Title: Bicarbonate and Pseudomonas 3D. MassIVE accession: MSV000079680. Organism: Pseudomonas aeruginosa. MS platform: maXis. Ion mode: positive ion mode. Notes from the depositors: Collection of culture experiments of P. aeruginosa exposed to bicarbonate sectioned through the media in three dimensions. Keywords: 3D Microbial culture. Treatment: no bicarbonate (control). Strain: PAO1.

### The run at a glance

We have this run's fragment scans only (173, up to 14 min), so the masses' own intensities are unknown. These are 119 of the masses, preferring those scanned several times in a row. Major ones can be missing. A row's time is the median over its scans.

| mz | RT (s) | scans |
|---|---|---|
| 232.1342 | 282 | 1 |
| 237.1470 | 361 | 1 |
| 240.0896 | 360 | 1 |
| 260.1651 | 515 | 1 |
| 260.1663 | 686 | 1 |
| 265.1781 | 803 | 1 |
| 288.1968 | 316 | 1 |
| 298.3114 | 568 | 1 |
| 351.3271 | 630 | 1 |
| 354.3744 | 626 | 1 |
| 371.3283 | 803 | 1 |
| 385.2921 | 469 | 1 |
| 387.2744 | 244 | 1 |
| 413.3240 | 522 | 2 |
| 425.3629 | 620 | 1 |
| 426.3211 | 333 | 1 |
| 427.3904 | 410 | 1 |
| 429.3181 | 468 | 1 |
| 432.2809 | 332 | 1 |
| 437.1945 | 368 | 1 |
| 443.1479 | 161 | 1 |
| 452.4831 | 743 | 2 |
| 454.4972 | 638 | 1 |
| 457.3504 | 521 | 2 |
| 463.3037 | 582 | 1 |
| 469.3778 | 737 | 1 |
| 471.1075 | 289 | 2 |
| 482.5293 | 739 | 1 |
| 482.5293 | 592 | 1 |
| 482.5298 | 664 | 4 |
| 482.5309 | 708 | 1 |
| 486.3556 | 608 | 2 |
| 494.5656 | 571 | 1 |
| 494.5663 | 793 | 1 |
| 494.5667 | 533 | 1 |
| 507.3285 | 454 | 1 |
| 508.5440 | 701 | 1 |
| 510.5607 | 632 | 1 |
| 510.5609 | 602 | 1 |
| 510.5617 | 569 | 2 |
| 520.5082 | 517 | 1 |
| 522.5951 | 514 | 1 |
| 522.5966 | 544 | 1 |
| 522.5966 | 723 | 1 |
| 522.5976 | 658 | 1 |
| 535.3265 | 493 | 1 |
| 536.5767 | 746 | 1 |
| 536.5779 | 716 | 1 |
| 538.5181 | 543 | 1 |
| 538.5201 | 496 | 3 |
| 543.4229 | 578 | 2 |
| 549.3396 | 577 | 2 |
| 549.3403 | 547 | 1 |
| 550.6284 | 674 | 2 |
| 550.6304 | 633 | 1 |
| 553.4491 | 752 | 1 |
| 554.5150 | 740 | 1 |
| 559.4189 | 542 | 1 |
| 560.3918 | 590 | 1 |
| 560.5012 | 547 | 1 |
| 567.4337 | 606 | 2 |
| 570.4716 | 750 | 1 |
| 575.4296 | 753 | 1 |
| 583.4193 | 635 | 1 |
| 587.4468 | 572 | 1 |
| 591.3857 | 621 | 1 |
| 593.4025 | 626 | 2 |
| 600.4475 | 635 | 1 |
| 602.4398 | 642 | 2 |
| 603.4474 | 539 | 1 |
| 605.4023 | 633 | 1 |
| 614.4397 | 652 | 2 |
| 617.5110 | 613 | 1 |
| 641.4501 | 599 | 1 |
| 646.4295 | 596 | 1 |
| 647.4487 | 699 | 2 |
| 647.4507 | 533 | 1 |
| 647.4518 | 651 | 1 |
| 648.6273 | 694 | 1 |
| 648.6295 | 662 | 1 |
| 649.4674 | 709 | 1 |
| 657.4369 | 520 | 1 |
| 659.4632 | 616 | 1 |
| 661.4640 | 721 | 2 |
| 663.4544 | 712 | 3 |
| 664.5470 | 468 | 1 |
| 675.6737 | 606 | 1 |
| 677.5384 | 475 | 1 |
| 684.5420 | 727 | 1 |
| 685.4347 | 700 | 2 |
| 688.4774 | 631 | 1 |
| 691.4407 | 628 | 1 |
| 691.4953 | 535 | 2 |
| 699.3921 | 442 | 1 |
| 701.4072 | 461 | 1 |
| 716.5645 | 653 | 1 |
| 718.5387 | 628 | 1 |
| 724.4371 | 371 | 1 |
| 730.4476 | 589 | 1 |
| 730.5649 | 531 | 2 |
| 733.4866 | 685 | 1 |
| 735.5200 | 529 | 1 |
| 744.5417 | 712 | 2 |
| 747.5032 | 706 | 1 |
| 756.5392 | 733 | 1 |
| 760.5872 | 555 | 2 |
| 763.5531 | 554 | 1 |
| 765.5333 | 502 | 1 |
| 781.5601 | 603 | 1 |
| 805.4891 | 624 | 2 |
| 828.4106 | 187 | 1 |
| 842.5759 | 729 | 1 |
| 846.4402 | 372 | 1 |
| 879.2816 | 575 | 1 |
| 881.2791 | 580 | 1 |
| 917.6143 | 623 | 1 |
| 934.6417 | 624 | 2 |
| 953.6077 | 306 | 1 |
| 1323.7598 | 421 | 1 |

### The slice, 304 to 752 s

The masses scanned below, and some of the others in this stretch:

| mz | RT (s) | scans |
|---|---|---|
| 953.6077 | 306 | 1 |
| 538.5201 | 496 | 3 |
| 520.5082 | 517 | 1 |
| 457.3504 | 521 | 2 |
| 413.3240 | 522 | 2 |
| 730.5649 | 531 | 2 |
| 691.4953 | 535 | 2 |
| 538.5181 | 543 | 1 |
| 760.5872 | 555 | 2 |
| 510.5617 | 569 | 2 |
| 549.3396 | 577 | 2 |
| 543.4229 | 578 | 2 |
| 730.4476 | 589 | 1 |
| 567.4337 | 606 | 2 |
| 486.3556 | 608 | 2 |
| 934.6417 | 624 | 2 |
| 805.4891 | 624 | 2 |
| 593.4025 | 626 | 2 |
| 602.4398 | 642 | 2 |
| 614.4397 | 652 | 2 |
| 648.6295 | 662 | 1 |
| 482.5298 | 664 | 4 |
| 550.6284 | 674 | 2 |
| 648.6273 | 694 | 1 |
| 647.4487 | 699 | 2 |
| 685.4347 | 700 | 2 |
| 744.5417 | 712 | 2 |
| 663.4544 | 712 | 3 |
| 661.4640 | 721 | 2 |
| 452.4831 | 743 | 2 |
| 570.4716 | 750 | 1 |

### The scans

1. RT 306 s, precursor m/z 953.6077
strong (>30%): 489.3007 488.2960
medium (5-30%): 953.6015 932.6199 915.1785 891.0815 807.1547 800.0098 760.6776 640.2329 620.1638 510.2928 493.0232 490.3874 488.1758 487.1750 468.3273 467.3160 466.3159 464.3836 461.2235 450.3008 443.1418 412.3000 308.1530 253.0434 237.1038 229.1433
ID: Composition C52H86N2NaO12+; not identified further. Estimated probability 0.90.
Annotated peaks: 229.1433: C12H21O4+; 464.3836: C30H51NNaO+; 953.6015: precursor

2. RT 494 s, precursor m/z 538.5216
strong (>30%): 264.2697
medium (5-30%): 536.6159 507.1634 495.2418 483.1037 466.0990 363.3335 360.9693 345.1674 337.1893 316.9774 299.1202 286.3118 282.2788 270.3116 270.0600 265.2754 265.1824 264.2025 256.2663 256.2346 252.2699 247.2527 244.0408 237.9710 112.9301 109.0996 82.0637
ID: Level 3: Cer 18:1;O2/16:0 | C34H67NO3 | [M+H]+. Double-bond positions are not determined.
Annotated peaks: 252.2699: C17H34N+; 264.2697: C18H34N+; 282.2788: C18H36NO+; 286.3118: C18H40NO+

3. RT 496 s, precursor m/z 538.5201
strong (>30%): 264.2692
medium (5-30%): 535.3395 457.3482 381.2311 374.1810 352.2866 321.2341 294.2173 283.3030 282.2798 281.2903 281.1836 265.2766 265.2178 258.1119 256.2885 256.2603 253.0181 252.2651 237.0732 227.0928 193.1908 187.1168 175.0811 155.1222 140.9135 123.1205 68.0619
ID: Cer 18:1;O2/16:0, C34H67NO3, [M+H]+; ceramide by its class-specific fragments.
Annotated peaks: 264.2692: C18H34N+; 265.2178: C17H29O2+; 282.2798: C18H36NO+

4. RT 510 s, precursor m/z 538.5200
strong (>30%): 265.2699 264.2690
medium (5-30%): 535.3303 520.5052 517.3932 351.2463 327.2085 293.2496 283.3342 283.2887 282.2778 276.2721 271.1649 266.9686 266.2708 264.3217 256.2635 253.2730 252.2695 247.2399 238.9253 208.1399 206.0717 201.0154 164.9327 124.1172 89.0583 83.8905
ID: Level 3: Cer 18:1;O2/16:0 | C34H67NO3 | [M+H]+. Double-bond positions are not determined.
Annotated peaks: 247.2399: C18H31+; 252.2695: C17H34N+; 256.2635: C16H34NO+; 264.2690: C18H34N+; 282.2778: C18H36NO+; 283.3342: C20H43+; 520.5052: C34H66NO2+ loss of H2O

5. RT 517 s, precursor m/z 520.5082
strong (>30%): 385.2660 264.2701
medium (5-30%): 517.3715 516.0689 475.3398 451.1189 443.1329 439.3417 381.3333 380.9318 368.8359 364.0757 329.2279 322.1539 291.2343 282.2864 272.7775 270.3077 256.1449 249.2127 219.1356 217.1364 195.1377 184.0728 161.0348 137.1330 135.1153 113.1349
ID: Level 3: Cer 18:1;O2/16:0 | C34H67NO3 | [M+H-H2O]+. Double-bond positions are not determined.
Annotated peaks: 135.1153: C10H15+; 137.1330: C10H17+; 195.1377: C12H19O2+; 264.2701: C18H34N+

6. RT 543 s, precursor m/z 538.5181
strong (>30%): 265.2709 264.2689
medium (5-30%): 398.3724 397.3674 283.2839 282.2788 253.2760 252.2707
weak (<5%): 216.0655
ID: ceramide; Cer 18:1;O2/16:0; C34H67NO3; [M+H]+. Double-bond positions are not determined.
Annotated peaks: 264.2689: C18H34N+; 282.2788: C18H36NO+; 397.3674: C25H49O3+

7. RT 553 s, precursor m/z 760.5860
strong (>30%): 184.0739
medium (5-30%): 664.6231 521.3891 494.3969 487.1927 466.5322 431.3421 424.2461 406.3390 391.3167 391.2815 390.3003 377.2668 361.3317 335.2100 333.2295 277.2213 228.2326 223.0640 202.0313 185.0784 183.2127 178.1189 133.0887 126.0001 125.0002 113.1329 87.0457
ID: Fragments are those of a phosphatidylcholine. Mass fits PC 34:1, C42H82NO8P, as [M+H]+.
Annotated peaks: 113.1329: C8H17+; 125.0002: C2H6O4P+; 184.0739: C5H15NO4P+; 228.2326: C14H30NO+; 361.3317: C21H45O4+; 377.2668: C23H37O4+; 390.3003: C24H40NO3+; 391.2815: C24H39O4+; 424.2461: C19H39NO7P+; 466.5322: C32H68N+; 494.3969: C26H57NO5P+; 664.6231: C42H82NO4+ loss of HO4P

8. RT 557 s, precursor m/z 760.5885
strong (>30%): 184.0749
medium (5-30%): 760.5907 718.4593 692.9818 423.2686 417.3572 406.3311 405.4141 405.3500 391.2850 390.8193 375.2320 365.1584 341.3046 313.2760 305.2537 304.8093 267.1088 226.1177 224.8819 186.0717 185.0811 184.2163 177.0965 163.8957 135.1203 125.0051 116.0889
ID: PC 34:1, C42H82NO8P, [M+H]+; phosphatidylcholine by its class-specific fragments.
Annotated peaks: 184.0749: C12H10NO+; 341.3046: C21H41O3+; 375.2320: C26H31O2+; 391.2850: C24H39O4+; 406.3311: C25H44NO3+; 417.3572: C24H49O5+; 760.5907: precursor

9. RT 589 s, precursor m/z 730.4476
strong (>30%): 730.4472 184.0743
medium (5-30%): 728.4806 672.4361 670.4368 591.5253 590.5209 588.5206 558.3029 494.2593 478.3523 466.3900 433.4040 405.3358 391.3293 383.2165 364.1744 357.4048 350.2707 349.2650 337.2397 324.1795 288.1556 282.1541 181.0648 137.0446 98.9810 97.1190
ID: The ion is best explained as C41H65NO8P+.
Annotated peaks: 137.0446: C4H9O5+; 181.0648: C13H9O+; 288.1556: C10H27NO6P+; 324.1795: C17H26NO5+; 350.2707: C21H36NO3+; 383.2165: C17H36O7P+; 405.3358: C26H45O3+; 433.4040: C29H53O2+; 466.3900: C28H52NO4+; 478.3523: C28H48NO5+; 494.2593: C30H39O4P+•; 670.4368: C40H63O6P+•; 672.4361: C39H63NO6P+ loss of C2H2O2; 730.4472: precursor

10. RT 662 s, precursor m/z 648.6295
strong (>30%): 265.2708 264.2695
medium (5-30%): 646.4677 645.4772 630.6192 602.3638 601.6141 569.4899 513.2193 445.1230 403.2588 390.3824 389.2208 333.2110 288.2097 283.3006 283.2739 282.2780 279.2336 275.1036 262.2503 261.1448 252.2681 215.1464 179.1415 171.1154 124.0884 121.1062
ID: ceramide; Cer 18:1;O2/24:1; C42H81NO3; [M+H]+. Double-bond positions are not determined.
Annotated peaks: 171.1154: C13H15+; 179.1415: C12H19O+; 252.2681: C17H34N+; 264.2695: C18H34N+; 279.2336: C18H31O2+; 282.2780: C18H36NO+; 283.3006: C19H39O+; 630.6192: C42H80NO2+ loss of H2O

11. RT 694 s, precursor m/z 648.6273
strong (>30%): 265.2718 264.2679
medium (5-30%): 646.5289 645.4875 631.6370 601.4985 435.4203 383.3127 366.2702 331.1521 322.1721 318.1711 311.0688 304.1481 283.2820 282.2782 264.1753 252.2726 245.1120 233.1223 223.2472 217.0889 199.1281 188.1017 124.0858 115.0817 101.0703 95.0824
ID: Level 3: Cer 18:1;O2/24:1 | C42H81NO3 | [M+H]+. Double-bond positions are not determined.
Annotated peaks: 264.2679: C18H34N+; 282.2782: C18H36NO+; 435.4203: C29H55O2+

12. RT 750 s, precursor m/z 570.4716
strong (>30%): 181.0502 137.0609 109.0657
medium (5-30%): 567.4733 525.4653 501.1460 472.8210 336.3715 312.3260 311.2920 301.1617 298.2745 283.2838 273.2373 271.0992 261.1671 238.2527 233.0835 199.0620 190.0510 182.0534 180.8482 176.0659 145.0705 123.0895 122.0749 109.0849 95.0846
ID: Tentative composition C33H64NO6+.

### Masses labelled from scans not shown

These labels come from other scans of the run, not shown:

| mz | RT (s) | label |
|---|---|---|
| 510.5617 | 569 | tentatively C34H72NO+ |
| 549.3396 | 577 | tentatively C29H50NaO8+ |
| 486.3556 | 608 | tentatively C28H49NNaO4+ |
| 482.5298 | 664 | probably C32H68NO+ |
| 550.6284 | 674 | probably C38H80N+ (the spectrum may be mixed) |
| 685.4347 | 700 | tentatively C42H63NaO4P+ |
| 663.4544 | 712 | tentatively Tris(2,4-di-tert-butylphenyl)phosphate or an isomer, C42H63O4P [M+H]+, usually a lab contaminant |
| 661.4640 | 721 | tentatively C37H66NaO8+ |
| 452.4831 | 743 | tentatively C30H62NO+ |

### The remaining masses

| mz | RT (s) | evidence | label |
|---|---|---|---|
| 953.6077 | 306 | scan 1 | C52H86N2NaO12+ |
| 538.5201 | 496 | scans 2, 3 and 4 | Cer 18:1;O2/16:0, C34H67NO3 [M+H]+ |
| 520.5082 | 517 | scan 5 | Cer 18:1;O2/16:0, C34H67NO3 [M+H-H2O]+ |
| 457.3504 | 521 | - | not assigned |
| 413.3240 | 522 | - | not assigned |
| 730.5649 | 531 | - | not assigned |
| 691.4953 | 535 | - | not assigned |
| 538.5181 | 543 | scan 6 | Cer 18:1;O2/16:0, C34H67NO3 [M+H]+ |
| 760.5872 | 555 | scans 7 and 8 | PC 34:1, C42H82NO8P [M+H]+ |
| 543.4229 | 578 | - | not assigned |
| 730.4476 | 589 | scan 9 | C41H65NO8P+ |
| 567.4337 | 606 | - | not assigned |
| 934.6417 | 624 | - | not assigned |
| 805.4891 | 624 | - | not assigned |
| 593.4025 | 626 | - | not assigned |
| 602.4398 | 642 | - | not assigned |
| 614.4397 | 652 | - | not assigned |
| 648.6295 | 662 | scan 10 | Cer 18:1;O2/24:1, C42H81NO3 [M+H]+ |
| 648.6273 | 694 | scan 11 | Cer 18:1;O2/24:1, C42H81NO3 [M+H]+ |
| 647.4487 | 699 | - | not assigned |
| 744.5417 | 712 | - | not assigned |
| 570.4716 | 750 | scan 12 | tentatively C33H64NO6+ |